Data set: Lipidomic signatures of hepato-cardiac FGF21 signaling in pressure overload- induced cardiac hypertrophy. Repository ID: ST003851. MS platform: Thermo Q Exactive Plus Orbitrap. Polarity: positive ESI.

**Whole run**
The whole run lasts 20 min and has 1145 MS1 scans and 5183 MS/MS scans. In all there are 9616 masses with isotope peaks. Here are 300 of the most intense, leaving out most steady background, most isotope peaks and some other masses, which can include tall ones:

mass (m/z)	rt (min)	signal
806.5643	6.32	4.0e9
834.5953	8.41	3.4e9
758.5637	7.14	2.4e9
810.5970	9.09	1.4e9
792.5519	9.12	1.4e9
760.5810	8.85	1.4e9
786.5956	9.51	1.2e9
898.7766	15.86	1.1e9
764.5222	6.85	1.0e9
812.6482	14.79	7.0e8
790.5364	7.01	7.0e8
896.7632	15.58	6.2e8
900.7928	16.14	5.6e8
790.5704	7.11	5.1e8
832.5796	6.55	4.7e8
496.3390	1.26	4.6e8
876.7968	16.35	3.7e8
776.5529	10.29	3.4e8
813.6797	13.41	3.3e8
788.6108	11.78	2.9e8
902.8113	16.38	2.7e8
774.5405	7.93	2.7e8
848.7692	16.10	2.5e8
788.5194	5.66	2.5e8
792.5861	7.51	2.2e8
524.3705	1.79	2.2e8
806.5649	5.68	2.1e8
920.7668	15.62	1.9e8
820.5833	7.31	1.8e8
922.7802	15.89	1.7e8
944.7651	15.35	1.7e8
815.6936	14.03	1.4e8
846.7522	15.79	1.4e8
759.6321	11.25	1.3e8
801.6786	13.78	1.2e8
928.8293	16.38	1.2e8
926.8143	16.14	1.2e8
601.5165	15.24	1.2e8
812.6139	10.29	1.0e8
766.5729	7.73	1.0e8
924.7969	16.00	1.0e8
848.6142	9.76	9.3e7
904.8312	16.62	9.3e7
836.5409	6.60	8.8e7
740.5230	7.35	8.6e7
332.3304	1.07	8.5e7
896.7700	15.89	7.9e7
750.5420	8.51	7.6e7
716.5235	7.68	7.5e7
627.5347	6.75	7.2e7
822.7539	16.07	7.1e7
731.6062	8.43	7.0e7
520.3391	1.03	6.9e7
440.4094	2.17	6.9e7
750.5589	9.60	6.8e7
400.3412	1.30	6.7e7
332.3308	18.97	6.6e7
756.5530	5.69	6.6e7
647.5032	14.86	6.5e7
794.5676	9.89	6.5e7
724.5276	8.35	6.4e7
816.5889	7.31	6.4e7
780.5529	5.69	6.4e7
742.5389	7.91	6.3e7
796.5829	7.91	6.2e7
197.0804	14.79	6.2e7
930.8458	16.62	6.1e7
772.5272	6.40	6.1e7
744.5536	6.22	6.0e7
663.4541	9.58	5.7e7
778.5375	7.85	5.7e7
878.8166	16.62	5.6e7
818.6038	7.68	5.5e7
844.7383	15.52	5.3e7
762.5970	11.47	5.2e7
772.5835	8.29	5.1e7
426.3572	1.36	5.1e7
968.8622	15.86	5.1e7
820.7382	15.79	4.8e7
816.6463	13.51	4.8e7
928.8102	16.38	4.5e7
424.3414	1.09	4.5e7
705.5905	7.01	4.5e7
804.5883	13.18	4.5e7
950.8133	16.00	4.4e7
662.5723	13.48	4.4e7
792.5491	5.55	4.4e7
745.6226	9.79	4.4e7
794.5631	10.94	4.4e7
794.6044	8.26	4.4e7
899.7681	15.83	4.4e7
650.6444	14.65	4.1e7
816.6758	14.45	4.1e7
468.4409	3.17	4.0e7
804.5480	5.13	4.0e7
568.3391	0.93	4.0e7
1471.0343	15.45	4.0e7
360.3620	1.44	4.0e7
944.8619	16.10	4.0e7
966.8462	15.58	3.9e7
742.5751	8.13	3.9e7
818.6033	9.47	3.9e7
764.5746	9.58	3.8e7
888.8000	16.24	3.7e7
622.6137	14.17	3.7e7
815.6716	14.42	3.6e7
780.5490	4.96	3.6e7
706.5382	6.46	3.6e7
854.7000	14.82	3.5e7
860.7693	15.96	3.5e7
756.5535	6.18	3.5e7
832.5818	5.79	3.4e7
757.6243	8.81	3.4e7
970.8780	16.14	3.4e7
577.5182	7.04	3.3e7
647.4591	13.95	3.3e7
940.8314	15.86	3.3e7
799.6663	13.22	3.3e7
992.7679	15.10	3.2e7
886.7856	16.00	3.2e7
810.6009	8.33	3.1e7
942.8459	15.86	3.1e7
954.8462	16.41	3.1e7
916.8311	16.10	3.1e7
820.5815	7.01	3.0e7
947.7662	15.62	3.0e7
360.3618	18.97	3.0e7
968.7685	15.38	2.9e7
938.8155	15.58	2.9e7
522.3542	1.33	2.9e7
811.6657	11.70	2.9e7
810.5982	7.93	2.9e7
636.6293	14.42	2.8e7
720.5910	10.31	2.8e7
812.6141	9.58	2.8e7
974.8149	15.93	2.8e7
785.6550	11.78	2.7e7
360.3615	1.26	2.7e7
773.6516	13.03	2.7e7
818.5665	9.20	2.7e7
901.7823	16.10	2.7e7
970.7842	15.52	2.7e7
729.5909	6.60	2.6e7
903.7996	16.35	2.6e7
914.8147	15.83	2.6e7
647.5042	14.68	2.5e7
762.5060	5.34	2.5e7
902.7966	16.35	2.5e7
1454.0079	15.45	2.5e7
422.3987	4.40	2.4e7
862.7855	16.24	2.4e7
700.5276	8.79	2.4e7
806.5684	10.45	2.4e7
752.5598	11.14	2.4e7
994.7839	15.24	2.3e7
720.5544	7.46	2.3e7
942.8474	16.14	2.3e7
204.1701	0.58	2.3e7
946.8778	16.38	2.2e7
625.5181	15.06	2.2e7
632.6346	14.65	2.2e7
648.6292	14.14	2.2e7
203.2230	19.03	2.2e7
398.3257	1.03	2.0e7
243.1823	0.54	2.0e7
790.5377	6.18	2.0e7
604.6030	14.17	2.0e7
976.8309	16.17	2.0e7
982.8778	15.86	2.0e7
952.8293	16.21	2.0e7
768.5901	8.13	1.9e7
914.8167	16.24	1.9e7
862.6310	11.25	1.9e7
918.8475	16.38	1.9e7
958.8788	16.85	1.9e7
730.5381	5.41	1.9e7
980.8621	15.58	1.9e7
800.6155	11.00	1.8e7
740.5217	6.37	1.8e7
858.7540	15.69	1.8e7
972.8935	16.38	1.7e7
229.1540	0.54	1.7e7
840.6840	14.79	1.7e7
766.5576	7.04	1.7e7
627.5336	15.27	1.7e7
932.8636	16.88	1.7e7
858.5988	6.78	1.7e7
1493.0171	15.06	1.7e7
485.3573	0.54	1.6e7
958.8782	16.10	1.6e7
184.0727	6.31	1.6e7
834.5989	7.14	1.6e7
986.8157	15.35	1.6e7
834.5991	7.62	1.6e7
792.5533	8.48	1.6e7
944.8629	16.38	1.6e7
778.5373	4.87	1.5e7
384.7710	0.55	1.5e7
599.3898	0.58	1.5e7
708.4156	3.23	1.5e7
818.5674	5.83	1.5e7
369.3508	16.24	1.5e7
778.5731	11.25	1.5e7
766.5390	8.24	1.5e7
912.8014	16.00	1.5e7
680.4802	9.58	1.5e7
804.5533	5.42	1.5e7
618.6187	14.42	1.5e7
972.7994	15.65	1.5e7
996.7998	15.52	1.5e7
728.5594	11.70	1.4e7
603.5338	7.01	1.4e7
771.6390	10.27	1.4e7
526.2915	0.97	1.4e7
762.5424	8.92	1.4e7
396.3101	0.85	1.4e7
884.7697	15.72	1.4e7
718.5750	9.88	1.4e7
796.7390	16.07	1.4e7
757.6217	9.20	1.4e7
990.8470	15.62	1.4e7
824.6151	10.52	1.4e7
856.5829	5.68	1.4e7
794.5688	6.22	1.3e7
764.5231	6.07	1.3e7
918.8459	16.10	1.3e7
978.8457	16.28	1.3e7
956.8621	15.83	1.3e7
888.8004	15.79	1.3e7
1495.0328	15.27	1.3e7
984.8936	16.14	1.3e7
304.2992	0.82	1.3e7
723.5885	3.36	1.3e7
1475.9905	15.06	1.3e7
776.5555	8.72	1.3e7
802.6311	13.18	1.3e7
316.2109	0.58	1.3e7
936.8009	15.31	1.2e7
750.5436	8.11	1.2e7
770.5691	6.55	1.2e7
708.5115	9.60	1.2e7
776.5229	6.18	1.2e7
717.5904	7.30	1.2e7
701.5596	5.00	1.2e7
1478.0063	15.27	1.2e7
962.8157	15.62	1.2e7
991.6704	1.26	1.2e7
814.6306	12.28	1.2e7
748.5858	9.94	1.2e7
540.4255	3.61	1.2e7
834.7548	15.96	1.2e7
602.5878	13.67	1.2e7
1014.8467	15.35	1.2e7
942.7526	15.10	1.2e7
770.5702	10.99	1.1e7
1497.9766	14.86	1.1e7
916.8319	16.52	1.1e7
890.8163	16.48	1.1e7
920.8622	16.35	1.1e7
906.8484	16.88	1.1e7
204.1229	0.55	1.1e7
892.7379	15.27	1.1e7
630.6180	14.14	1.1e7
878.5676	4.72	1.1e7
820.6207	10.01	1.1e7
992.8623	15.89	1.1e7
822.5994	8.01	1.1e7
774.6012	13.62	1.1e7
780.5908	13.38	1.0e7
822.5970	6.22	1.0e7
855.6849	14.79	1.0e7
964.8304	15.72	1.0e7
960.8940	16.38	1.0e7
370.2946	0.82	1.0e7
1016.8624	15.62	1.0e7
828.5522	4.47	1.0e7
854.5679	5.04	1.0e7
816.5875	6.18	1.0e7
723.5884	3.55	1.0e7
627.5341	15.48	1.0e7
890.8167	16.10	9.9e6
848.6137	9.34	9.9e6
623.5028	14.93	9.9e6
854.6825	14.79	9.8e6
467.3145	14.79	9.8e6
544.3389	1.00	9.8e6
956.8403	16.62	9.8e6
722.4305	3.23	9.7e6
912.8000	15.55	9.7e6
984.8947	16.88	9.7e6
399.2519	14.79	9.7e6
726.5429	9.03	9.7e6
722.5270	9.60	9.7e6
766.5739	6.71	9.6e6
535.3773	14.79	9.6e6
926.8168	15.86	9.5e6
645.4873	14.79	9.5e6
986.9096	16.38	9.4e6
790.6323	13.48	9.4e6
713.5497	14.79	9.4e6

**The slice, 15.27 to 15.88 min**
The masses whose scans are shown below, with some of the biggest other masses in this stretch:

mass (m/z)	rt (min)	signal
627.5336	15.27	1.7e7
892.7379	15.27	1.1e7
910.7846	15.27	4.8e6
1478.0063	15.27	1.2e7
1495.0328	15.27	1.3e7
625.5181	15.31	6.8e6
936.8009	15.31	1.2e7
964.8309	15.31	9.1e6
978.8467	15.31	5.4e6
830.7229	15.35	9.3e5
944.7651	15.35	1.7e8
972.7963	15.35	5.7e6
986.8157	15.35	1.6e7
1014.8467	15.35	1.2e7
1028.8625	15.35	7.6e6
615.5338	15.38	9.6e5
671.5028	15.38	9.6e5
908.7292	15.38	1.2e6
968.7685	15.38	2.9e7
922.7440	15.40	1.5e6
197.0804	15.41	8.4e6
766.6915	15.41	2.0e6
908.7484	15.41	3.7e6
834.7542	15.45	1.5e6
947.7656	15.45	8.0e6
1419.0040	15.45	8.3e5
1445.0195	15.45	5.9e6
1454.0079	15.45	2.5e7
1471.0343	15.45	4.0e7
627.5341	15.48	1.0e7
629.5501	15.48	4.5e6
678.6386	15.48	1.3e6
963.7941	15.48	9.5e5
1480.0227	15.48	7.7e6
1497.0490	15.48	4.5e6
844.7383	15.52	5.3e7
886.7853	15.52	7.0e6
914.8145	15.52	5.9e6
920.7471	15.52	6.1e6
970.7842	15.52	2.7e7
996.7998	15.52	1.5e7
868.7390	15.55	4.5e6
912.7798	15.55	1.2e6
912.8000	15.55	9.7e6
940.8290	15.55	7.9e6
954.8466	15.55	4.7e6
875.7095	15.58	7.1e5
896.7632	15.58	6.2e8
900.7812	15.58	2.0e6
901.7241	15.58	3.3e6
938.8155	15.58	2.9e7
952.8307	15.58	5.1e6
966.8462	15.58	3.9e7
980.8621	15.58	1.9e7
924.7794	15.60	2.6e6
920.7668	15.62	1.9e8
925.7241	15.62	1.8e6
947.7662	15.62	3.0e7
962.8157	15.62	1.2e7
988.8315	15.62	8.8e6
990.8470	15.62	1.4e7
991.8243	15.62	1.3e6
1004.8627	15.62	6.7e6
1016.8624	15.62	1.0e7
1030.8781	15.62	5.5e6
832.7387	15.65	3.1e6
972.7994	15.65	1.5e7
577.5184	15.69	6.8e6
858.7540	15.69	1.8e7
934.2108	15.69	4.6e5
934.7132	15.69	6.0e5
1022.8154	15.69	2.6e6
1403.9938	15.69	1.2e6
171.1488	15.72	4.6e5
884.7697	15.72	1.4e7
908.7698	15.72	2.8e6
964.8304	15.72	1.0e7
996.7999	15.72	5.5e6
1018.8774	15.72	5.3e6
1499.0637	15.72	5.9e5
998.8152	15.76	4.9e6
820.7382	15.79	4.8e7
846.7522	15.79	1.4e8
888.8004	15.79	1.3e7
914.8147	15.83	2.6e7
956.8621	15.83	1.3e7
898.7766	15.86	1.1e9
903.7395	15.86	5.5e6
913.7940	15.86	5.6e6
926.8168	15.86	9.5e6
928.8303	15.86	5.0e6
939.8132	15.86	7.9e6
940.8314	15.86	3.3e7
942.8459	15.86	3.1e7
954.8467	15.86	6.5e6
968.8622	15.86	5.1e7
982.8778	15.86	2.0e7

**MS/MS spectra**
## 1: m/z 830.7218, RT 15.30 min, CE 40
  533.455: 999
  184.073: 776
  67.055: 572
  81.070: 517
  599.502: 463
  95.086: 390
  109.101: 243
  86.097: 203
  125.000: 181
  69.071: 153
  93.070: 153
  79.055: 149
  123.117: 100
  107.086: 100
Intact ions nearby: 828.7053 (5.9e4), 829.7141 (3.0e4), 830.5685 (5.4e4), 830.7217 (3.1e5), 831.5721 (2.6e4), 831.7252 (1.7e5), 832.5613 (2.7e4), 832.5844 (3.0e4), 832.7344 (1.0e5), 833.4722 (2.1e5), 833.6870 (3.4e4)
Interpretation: Formula only (level 4): ion C52H96NO6+; adduct uncertain.
Peak formulas, by exact mass: 67.055 = C5H7+ | 69.071 = C5H9+ | 79.055 = C6H7+ | 81.070 = C6H9+ | 86.097 = C5H12N+ | 93.070 = C7H9+ | 95.086 = C7H11+ | 107.086 = C8H11+ | 109.101 = C8H13+ | 123.117 = C9H15+ | 533.455 = C34H61O4+ | 599.502 = C39H67O4+

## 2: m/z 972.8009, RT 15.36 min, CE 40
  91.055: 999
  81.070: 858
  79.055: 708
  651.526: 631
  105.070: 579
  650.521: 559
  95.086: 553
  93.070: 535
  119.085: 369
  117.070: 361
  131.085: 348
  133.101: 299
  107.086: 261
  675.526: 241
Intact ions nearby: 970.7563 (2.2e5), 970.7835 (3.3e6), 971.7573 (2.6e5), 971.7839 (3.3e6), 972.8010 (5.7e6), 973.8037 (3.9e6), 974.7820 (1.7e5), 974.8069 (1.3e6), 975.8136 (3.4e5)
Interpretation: Tentative composition C63H106NO6+.
Peak formulas, by exact mass: 79.055 = C6H7+ | 81.070 = C6H9+ | 91.055 = C7H7+ | 93.070 = C7H9+ | 95.086 = C7H11+ | 105.070 = C8H9+ | 107.086 = C8H11+ | 117.070 = C9H9+ | 119.085 = C9H11+ | 131.085 = C10H11+ | 133.101 = C10H13+ | 651.526 = C42H69NO4+• | 675.526 = C44H69NO4+•

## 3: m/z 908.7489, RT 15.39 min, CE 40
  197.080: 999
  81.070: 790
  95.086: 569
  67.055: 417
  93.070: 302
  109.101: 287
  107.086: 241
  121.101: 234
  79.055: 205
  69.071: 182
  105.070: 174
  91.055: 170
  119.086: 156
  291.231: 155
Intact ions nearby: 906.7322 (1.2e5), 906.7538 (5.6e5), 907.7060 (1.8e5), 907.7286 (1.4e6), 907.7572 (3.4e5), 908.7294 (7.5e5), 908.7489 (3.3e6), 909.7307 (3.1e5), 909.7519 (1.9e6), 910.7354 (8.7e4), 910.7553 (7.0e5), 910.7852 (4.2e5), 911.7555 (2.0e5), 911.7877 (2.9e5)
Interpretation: Tentative composition C58H100NO6+.

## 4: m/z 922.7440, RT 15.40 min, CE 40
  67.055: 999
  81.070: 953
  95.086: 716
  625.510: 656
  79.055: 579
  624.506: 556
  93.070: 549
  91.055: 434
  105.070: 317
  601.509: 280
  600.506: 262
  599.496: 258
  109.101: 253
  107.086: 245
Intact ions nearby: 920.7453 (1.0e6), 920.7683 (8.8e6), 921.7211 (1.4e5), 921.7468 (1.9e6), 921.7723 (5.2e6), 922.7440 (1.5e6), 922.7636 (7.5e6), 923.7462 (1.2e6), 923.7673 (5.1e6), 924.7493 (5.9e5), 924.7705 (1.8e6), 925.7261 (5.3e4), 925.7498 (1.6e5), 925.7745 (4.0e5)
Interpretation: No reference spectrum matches. No formula scored well. Low-mass fragments fit 109.101 C8H13+, 107.086 C8H11+, 105.070 C8H9+, 95.086 C7H11+, 93.070 C7H9+, 91.055 C7H7+, 81.070 C6H9+, 79.055 C6H7+, 67.055 C5H7+. The spectrum may be mixed.

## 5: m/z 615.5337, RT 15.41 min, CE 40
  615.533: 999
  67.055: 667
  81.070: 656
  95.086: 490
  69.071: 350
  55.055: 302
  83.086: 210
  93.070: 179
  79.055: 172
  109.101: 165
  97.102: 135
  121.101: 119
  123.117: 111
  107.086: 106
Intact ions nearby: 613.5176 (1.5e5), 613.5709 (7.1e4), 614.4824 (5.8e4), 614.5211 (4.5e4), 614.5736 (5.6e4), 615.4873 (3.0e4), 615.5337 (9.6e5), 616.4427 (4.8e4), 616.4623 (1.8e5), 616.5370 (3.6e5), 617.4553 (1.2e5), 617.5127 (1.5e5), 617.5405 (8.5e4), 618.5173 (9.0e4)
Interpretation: Tentative composition C40H71O4+.
Peak formulas, by exact mass: 55.055 = C4H7+ | 67.055 = C5H7+ | 69.071 = C5H9+ | 79.055 = C6H7+ | 81.070 = C6H9+ | 83.086 = C6H11+ | 93.070 = C7H9+ | 95.086 = C7H11+ | 97.102 = C7H13+ | 107.086 = C8H11+ | 109.101 = C8H13+ | 121.101 = C9H13+ | 123.117 = C9H15+ | 615.533 = C40H71O4+ (precursor)

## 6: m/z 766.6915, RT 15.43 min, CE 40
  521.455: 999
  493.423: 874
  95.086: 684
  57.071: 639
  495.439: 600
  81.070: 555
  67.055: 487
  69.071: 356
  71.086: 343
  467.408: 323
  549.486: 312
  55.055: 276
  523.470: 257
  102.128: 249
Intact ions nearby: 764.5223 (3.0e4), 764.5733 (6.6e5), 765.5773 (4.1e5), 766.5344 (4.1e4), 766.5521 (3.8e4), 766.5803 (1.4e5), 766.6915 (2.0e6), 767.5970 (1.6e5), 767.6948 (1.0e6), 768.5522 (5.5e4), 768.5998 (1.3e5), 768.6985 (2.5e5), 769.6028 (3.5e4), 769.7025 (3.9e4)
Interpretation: Ion formula C47H92NO6+; adduct and structure open. Likely class: Glycerolipids.
Peak formulas, by exact mass: 55.055 = C4H7+ | 57.071 = C4H9+ | 67.055 = C5H7+ | 69.071 = C5H9+ | 71.086 = C5H11+ | 81.070 = C6H9+ | 95.086 = C7H11+ | 549.486 = C35H65O4+

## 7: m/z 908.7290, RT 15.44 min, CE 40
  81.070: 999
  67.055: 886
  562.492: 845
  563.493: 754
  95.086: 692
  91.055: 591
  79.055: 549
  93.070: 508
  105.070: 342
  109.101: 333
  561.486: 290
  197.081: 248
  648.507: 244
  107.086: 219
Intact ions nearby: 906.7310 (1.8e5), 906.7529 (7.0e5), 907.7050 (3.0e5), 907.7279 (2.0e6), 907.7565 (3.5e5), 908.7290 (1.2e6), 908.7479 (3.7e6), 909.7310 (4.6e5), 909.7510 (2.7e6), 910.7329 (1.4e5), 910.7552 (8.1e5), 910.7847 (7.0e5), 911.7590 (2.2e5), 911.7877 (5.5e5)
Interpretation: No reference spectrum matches. No formula scored well. Low-mass fragments fit 109.101 C8H13+, 107.086 C8H11+, 105.070 C8H9+, 95.086 C7H11+, 93.070 C7H9+, 91.055 C7H7+, 81.070 C6H9+, 79.055 C6H7+, 67.055 C5H7+. The spectrum may be mixed.

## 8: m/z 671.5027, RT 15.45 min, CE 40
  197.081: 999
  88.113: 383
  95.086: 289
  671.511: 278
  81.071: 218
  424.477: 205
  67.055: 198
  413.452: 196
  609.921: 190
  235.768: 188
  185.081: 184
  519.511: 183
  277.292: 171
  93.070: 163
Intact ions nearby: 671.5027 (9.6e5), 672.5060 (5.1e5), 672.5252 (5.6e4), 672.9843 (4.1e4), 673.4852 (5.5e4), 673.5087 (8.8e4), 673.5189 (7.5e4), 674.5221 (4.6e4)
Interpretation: Tentative composition C43H68NaO4+. This ion alone may not settle the call.
Peak formulas, by exact mass: 67.055 = C5H7+ | 81.071 = C6H9+ | 93.070 = C7H9+ | 95.086 = C7H11+ | 185.081 = C9H13O4+ | 197.081 = C10H13O4+

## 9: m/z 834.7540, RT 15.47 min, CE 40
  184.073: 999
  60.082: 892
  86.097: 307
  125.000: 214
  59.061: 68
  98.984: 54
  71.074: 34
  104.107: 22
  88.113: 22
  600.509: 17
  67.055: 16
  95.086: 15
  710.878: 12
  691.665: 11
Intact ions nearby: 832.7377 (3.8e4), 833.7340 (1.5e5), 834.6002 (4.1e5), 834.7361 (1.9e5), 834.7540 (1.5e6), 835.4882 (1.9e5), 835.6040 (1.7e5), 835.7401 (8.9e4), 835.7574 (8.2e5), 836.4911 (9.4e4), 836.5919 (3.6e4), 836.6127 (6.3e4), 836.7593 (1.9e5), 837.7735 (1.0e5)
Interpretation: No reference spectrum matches. No formula scored well. Low-mass fragments fit 86.097 C5H12N+, 60.082 C3H10N+, 59.061 C2H7N2+.

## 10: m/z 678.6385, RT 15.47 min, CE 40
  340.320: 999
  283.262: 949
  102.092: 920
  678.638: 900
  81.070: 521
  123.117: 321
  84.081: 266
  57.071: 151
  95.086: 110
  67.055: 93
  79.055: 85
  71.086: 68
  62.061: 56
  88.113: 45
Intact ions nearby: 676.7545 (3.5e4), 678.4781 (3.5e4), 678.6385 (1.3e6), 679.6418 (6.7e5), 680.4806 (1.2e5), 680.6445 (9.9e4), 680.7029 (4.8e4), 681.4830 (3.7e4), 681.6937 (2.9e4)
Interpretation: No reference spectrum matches. Formula candidates: C43H84NO4+, score 0.86. If C43H84NO4+: fragment formulas: 340.320 C21H42NO2+, 283.262 C18H35O2+, 123.117 C9H15+, 95.086 C7H11+, 81.070 C6H9+, 79.055 C6H7+, 71.086 C5H11+, 67.055 C5H7+, 57.071 C4H9+.

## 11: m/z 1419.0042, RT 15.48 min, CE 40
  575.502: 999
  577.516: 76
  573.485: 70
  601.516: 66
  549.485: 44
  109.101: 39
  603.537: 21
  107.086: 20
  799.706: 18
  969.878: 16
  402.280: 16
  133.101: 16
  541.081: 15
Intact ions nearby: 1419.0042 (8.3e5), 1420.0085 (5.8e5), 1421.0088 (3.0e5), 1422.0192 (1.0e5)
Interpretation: Ion formula C77H146NO17P2+; adduct and structure open. Some main peaks are unassigned, so the spectrum may be mixed.

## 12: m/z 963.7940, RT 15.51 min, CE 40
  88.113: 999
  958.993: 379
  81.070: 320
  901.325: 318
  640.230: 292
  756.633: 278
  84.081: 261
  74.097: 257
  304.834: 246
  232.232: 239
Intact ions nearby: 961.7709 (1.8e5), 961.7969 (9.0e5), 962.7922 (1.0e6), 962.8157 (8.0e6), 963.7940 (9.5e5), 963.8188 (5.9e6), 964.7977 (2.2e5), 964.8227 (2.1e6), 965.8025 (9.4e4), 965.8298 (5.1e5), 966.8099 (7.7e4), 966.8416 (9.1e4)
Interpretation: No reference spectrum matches. No formula scored well. Low-mass fragments fit 88.113 C5H14N+, 84.081 C5H10N+, 81.070 C6H9+, 74.097 C4H12N+. The spectrum may be mixed.

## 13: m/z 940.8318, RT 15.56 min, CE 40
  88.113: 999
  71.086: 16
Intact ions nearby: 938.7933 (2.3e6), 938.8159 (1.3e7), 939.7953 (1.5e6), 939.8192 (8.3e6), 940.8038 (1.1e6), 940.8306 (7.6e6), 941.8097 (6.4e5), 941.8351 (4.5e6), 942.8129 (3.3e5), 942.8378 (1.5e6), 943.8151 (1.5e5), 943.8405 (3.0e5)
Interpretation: Tentative composition C60H110NO6+. Likely class: Glycerolipids.

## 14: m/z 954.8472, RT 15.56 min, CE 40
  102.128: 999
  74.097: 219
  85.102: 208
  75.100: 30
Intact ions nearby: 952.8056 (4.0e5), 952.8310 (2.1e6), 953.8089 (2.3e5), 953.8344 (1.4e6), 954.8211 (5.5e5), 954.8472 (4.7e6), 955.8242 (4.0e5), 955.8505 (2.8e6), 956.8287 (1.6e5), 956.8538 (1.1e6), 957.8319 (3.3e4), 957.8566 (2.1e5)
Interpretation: Tentative composition C61H112NO6+.
Peak formulas, by exact mass: 85.102 = C6H13+

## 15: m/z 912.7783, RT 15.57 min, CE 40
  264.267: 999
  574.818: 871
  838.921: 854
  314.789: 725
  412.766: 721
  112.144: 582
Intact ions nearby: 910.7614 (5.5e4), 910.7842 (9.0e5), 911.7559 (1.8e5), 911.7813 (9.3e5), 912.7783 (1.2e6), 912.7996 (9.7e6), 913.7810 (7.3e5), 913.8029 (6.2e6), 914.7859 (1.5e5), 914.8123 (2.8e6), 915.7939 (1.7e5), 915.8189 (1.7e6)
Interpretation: Tentative composition C58H104NO6+. The selected precursor is its M+2 isotope peak. The spectrum may be mixed.

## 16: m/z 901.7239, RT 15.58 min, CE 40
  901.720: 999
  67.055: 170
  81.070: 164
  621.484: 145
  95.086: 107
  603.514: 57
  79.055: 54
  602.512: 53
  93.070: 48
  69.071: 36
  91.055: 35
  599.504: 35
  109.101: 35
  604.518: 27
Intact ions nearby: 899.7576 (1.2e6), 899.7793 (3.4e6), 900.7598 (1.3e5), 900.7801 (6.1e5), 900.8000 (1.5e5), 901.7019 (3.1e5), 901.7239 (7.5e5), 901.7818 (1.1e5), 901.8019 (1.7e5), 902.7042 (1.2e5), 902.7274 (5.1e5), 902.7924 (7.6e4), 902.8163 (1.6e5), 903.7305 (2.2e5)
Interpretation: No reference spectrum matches. No formula scored well. Low-mass fragments fit 109.101 C8H13+, 95.086 C7H11+, 93.070 C7H9+, 91.055 C7H7+, 81.070 C6H9+, 79.055 C6H7+, 69.071 C5H9+, 67.055 C5H7+.

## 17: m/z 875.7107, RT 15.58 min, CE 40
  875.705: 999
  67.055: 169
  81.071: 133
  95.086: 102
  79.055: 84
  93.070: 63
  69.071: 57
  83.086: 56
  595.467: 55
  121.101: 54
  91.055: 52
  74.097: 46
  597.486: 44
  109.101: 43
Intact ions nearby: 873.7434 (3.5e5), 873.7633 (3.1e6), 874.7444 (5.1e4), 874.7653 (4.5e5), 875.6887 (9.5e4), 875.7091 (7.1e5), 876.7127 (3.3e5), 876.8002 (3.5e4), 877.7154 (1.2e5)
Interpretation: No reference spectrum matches. No formula scored well. Low-mass fragments fit 121.101 C9H13+, 109.101 C8H13+, 95.086 C7H11+, 93.070 C7H9+, 91.055 C7H7+, 83.086 C6H11+, 81.071 C6H9+, 79.055 C6H7+, 74.097 C4H12N+, 69.071 C5H9+, 67.055 C5H7+.

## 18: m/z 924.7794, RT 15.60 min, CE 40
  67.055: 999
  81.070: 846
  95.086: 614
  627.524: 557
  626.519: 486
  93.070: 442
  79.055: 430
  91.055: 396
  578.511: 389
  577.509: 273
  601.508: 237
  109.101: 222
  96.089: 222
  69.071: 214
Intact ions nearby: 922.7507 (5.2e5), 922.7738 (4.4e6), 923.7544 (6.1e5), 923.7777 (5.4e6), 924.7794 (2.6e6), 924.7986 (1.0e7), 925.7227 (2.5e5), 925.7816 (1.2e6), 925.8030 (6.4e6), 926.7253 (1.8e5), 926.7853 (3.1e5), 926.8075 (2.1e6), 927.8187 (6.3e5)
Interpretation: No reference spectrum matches. No formula scored well. Low-mass fragments fit 109.101 C8H13+, 95.086 C7H11+, 93.070 C7H9+, 91.055 C7H7+, 81.070 C6H9+, 79.055 C6H7+, 69.071 C5H9+, 67.055 C5H7+. The spectrum may be mixed.

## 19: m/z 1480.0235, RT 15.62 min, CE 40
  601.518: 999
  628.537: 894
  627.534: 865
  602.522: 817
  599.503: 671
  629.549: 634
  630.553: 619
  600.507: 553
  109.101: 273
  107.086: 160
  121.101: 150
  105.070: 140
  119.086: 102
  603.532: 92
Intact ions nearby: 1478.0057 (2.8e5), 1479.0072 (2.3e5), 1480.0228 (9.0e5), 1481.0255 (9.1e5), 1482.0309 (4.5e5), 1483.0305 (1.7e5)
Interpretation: Ion formula C83H149O17P2+; adduct and structure open. This scan alone may not settle the call. Some main peaks are unassigned, so the spectrum may be mixed.

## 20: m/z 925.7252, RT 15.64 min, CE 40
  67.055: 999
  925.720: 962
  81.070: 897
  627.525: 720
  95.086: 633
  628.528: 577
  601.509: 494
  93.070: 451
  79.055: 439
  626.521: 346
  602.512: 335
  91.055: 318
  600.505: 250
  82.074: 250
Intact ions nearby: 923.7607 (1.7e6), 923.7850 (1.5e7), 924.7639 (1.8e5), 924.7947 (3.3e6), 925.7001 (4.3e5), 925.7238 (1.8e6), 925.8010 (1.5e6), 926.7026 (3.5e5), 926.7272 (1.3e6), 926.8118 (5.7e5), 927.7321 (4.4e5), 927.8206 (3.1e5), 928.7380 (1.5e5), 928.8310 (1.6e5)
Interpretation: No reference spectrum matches. No formula scored well. Low-mass fragments fit 95.086 C7H11+, 93.070 C7H9+, 91.055 C7H7+, 81.070 C6H9+, 79.055 C6H7+, 67.055 C5H7+. The spectrum may be mixed.

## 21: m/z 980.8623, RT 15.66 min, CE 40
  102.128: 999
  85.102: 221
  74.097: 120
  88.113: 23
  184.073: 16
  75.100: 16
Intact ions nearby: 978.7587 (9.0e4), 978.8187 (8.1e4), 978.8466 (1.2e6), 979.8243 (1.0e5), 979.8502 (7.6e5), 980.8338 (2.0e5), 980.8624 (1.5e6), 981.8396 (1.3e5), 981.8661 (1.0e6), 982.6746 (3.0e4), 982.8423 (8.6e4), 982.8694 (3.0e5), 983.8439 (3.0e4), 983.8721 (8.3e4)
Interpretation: Tentative composition C63H114NO6+.
Peak formulas, by exact mass: 85.102 = C6H13+

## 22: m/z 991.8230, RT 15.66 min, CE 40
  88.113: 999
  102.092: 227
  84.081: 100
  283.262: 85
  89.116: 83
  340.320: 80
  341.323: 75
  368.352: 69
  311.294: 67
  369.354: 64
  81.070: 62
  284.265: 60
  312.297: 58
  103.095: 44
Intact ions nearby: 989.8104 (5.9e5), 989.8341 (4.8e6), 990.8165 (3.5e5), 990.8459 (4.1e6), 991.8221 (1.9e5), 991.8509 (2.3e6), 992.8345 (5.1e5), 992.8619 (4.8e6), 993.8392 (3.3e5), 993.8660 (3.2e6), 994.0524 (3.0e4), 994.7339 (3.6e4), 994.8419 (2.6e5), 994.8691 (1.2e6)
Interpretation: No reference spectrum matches. No formula scored well. Low-mass fragments fit 88.113 C5H14N+, 84.081 C5H10N+, 81.070 C6H9+. The spectrum may be mixed.

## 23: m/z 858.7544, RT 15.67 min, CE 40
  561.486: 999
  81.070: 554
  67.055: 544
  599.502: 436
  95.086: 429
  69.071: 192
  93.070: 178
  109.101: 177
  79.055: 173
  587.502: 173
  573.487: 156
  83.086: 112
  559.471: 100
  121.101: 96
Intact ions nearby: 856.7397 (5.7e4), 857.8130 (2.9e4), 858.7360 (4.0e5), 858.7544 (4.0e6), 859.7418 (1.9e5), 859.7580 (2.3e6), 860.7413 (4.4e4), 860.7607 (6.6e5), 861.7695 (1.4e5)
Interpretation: triacylglycerol; TG 51:4; C54H96O6; [M+NH4]+. Only the total of carbons and double bonds is known.
Peak formulas, by exact mass: 67.055 = C5H7+ | 69.071 = C5H9+ | 79.055 = C6H7+ | 81.070 = C6H9+ | 83.086 = C6H11+ | 93.070 = C7H9+ | 95.086 = C7H11+ | 109.101 = C8H13+ | 121.101 = C9H13+ | 559.471 = C36H63O4+ | 561.486 = C36H65O4+ | 573.487 = C37H65O4+ | 587.502 = C38H67O4+ | 599.502 = C39H67O4+

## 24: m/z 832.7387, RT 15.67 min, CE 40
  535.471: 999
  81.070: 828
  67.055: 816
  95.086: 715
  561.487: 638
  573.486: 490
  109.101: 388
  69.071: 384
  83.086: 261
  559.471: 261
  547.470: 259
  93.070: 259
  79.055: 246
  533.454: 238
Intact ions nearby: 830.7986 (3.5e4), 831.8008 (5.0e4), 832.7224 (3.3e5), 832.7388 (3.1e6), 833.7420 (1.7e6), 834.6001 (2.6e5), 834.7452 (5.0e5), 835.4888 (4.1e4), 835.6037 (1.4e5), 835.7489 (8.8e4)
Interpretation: Level 3: TG 49:3 | C52H94O6 | [M+NH4]+.
Peak formulas, by exact mass: 67.055 = C5H7+ | 69.071 = C5H9+ | 79.055 = C6H7+ | 81.070 = C6H9+ | 83.086 = C6H11+ | 93.070 = C7H9+ | 95.086 = C7H11+ | 109.101 = C8H13+ | 535.471 = C34H63O4+ | 547.470 = C35H63O4+ | 559.471 = C36H63O4+ | 561.487 = C36H65O4+ | 573.486 = C37H65O4+

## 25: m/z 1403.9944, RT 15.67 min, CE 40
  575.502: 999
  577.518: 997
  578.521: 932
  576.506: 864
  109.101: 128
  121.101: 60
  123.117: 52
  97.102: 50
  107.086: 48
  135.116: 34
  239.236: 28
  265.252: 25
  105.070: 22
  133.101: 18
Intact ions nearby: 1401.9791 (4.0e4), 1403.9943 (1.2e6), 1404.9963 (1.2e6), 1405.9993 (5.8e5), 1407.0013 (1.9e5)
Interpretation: Ion formula C77H145O17P2+; adduct and structure open. Some main peaks are unassigned, so the spectrum may be mixed.

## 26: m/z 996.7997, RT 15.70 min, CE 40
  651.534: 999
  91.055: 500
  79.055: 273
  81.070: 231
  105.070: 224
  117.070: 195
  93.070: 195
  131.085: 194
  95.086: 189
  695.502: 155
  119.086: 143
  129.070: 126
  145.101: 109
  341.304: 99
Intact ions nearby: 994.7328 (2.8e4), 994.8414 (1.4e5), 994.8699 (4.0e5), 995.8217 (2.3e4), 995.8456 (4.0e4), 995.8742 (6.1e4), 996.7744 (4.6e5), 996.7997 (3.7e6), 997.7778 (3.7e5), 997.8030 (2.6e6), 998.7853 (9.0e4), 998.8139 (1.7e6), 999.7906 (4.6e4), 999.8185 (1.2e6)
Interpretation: Ion formula C63H107NNaO6+; adduct and structure open. This ion alone may not settle the call.
Peak formulas, by exact mass: 79.055 = C6H7+ | 81.070 = C6H9+ | 91.055 = C7H7+ | 93.070 = C7H9+ | 95.086 = C7H11+ | 105.070 = C8H9+ | 117.070 = C9H9+ | 119.086 = C9H11+ | 129.070 = C10H9+ | 131.085 = C10H11+ | 145.101 = C11H13+ | 341.304 = C21H41O3+ | 695.502 = C45H68NaO4+

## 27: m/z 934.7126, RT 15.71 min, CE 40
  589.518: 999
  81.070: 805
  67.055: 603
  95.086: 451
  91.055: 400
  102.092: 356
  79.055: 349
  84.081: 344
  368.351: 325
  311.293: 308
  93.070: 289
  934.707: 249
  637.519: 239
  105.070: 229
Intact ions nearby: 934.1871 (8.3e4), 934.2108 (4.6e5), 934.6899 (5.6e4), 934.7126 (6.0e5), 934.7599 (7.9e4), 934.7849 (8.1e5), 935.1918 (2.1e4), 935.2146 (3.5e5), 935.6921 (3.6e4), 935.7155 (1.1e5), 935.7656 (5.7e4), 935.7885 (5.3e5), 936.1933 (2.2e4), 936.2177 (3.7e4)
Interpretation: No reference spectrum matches. No formula scored well. Low-mass fragments fit 105.070 C8H9+, 95.086 C7H11+, 93.070 C7H9+, 91.055 C7H7+, 84.081 C5H10N+, 81.070 C6H9+, 79.055 C6H7+, 67.055 C5H7+. The spectrum may be mixed.

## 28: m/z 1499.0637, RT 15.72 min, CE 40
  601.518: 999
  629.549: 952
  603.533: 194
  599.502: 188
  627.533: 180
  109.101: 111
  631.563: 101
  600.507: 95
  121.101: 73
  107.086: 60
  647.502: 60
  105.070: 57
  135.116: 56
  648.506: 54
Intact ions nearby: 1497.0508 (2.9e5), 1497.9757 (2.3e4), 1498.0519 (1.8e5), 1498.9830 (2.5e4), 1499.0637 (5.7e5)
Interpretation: Tentative composition C83H154NO17P2+. Some main peaks are unassigned, so the spectrum may be mixed.

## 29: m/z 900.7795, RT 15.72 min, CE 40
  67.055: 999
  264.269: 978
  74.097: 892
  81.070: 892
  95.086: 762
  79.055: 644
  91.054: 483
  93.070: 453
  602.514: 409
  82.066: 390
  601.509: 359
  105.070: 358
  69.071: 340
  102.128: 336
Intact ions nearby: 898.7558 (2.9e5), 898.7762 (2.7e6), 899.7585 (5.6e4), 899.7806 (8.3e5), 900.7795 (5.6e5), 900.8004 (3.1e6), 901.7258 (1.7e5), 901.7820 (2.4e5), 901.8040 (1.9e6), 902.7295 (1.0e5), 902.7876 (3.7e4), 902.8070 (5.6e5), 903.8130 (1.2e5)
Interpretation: Tentative composition C57H104NO6+. The selected precursor is its M+2 isotope peak. The spectrum may be mixed.

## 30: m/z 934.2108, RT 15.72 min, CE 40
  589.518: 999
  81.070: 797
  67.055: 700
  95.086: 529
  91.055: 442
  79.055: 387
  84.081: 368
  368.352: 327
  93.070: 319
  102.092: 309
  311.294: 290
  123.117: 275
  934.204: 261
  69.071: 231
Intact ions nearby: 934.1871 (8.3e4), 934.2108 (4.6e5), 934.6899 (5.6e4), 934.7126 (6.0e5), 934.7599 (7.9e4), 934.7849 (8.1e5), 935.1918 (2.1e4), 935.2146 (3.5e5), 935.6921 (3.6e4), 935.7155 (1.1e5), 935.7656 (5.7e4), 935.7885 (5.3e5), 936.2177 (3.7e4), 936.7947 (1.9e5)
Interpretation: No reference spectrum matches. No formula scored well. Low-mass fragments fit 123.117 C9H15+, 95.086 C7H11+, 93.070 C7H9+, 91.055 C7H7+, 84.081 C5H10N+, 81.070 C6H9+, 79.055 C6H7+, 69.071 C5H9+, 67.055 C5H7+.

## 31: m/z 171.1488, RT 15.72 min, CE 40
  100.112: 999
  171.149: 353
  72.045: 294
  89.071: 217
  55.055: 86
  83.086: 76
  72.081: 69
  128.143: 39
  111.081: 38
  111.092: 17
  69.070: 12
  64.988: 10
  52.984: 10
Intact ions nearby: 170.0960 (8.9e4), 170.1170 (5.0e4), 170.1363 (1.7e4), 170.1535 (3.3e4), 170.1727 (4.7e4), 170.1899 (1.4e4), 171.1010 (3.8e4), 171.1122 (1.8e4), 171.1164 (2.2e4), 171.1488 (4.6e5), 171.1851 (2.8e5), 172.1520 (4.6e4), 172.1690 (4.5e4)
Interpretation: Ion C9H19N2O+, likely [M+H]+ of C9H18N2O; structure open.
Peak formulas, by exact mass: 55.055 = C4H7+ | 72.045 = C3H6NO+ (loss of C6H13N) | 72.081 = C4H10N+ (loss of C5H9NO) | 83.086 = C6H11+ (loss of C3H8N2O) | 89.071 = C3H9N2O+ (loss of C6H10) | 100.112 = C6H14N+ (loss of C3H5NO) | 171.149 = C9H19N2O+ (precursor)

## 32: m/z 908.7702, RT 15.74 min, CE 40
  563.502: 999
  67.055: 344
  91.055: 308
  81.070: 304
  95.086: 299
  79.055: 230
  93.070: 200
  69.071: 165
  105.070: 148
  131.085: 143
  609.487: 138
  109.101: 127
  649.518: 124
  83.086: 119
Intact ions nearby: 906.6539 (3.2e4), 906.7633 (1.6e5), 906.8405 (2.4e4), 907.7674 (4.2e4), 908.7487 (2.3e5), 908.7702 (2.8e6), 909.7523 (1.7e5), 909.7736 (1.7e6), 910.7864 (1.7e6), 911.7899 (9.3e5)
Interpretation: [M+NH4]+ of TG 55:7, C58H98O6 (rule-based lipid annotation).
Peak formulas, by exact mass: 67.055 = C5H7+ | 69.071 = C5H9+ | 79.055 = C6H7+ | 81.070 = C6H9+ | 83.086 = C6H11+ | 91.055 = C7H7+ | 93.070 = C7H9+ | 95.086 = C7H11+ | 105.070 = C8H9+ | 109.101 = C8H13+ | 131.085 = C10H11+ | 563.502 = C36H67O4+ | 609.487 = C40H65O4+ | 649.518 = C43H69O4+

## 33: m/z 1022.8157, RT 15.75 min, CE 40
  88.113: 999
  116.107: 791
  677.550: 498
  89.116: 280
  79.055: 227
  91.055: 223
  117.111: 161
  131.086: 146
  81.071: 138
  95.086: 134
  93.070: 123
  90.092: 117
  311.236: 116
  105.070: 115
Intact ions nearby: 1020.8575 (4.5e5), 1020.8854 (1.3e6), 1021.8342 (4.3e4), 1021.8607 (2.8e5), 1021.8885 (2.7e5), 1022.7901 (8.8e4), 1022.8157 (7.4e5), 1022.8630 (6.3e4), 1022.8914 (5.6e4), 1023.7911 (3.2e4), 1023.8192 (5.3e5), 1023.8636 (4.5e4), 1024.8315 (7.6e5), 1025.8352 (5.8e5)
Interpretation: Tentative composition C67H108NO6+.
Peak formulas, by exact mass: 79.055 = C6H7+ | 81.071 = C6H9+ | 91.055 = C7H7+ | 93.070 = C7H9+ | 95.086 = C7H11+ | 105.070 = C8H9+ | 131.086 = C10H11+ | 311.236 = C22H31O+ | 677.550 = C45H73O4+

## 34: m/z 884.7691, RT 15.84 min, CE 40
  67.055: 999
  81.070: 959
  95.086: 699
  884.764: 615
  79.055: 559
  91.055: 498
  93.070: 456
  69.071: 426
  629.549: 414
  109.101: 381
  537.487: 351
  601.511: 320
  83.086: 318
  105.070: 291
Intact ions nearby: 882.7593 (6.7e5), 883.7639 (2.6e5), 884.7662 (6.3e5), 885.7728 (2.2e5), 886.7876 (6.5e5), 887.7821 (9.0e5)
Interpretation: Precursor ion composition C56H102NO6+; no structure assigned.
Peak formulas, by exact mass: 67.055 = C5H7+ | 69.071 = C5H9+ | 79.055 = C6H7+ | 81.070 = C6H9+ | 83.086 = C6H11+ | 91.055 = C7H7+ | 93.070 = C7H9+ | 95.086 = C7H11+ | 105.070 = C8H9+ | 109.101 = C8H13+ | 537.487 = C34H65O4+ | 601.511 = C38H67NO4+• | 629.549 = C41H73O4+ | 884.764 = C56H102NO6+ (precursor)

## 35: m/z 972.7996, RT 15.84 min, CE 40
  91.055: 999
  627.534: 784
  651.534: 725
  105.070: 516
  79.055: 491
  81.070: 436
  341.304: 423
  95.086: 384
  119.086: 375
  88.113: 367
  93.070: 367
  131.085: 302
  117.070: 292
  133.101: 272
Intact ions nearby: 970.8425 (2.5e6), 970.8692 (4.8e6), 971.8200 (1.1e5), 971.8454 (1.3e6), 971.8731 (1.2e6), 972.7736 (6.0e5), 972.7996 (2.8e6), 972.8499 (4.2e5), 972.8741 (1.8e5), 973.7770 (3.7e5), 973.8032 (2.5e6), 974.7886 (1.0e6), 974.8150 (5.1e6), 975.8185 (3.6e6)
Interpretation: Ion formula C63H106NO6+; adduct and structure open. Likely class: Glycerolipids.
Peak formulas, by exact mass: 79.055 = C6H7+ | 81.070 = C6H9+ | 91.055 = C7H7+ | 93.070 = C7H9+ | 95.086 = C7H11+ | 105.070 = C8H9+ | 117.070 = C9H9+ | 119.086 = C9H11+ | 131.085 = C10H11+ | 133.101 = C10H13+ | 341.304 = C21H41O3+ | 627.534 = C41H71O4+ | 651.534 = C43H71O4+

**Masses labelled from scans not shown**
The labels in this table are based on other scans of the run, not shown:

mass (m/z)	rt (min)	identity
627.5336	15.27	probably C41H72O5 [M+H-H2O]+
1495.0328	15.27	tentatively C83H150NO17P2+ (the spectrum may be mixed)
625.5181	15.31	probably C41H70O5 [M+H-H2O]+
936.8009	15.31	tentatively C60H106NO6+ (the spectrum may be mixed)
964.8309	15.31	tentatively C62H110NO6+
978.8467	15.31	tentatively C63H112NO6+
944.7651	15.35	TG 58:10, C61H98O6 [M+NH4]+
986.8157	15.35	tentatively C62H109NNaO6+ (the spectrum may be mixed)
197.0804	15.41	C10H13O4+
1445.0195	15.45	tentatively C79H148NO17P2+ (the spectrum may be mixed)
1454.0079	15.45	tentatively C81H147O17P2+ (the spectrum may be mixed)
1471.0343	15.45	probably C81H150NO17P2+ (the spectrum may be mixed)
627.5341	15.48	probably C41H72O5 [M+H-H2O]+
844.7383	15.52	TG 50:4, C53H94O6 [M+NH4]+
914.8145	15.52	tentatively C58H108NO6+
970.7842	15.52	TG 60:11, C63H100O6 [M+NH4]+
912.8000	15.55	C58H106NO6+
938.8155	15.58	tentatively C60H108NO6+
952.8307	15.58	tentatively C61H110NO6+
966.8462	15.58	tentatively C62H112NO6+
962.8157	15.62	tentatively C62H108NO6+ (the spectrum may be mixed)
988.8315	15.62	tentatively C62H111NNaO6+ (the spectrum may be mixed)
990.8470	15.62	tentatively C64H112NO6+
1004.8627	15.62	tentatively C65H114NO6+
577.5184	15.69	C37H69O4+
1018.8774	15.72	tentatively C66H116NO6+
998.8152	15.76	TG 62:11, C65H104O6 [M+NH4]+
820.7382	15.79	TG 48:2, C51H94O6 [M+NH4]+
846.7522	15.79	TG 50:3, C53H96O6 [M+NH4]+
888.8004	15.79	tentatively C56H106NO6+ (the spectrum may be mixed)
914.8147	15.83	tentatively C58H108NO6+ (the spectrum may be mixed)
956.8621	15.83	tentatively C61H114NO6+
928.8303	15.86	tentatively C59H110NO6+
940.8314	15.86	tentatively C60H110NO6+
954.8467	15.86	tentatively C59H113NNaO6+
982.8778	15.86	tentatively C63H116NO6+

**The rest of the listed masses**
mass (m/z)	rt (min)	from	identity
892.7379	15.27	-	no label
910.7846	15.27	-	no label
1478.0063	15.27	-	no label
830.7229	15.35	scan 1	C52H96NO6+
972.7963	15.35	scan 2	tentatively C63H106NO6+
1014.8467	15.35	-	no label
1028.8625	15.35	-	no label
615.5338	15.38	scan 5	tentatively C40H71O4+
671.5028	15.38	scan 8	tentatively C43H68NaO4+
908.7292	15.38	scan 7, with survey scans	probably an isotope peak of 907.7287
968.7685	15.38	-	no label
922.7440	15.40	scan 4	no label
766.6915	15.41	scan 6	C47H92NO6+
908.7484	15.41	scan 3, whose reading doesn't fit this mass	no label
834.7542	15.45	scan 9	no label
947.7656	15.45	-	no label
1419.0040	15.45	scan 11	probably C77H146NO17P2+ (the spectrum may be mixed)
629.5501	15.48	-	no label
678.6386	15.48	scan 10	no label
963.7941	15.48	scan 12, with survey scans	probably an isotope peak of 962.7923
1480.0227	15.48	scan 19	probably C83H149O17P2+ (the spectrum may be mixed)
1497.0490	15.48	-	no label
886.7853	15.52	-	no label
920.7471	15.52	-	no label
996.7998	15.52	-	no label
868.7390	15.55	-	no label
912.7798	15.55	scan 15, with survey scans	probably an isotope peak of 910.7834
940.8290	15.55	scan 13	tentatively C60H110NO6+
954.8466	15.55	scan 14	tentatively C61H112NO6+
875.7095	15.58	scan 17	no label
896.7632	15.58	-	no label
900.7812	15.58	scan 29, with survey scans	probably an isotope peak of 896.7632
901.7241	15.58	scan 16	no label
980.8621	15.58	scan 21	tentatively C63H114NO6+
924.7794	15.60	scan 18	no label
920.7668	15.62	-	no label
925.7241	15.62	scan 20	no label
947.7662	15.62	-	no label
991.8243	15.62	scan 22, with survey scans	probably an isotope peak of 990.8212
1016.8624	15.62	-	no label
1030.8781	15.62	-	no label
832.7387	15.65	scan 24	TG 49:3, C52H94O6 [M+NH4]+
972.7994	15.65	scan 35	C63H106NO6+
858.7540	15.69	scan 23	TG 51:4, C54H96O6 [M+NH4]+
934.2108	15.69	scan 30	no label
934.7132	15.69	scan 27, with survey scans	probably an isotope peak of 934.2108
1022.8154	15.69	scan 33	tentatively C67H108NO6+
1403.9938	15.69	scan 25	probably C77H145O17P2+ (the spectrum may be mixed)
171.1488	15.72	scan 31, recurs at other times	probably C9H18N2O [M+H]+ (perhaps background, or a peak's tail)
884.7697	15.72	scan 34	C56H102NO6+
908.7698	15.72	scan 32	TG 55:7, C58H98O6 [M+NH4]+
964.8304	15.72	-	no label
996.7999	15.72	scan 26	probably C63H107NNaO6+
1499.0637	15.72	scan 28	tentatively C83H154NO17P2+ (the spectrum may be mixed)
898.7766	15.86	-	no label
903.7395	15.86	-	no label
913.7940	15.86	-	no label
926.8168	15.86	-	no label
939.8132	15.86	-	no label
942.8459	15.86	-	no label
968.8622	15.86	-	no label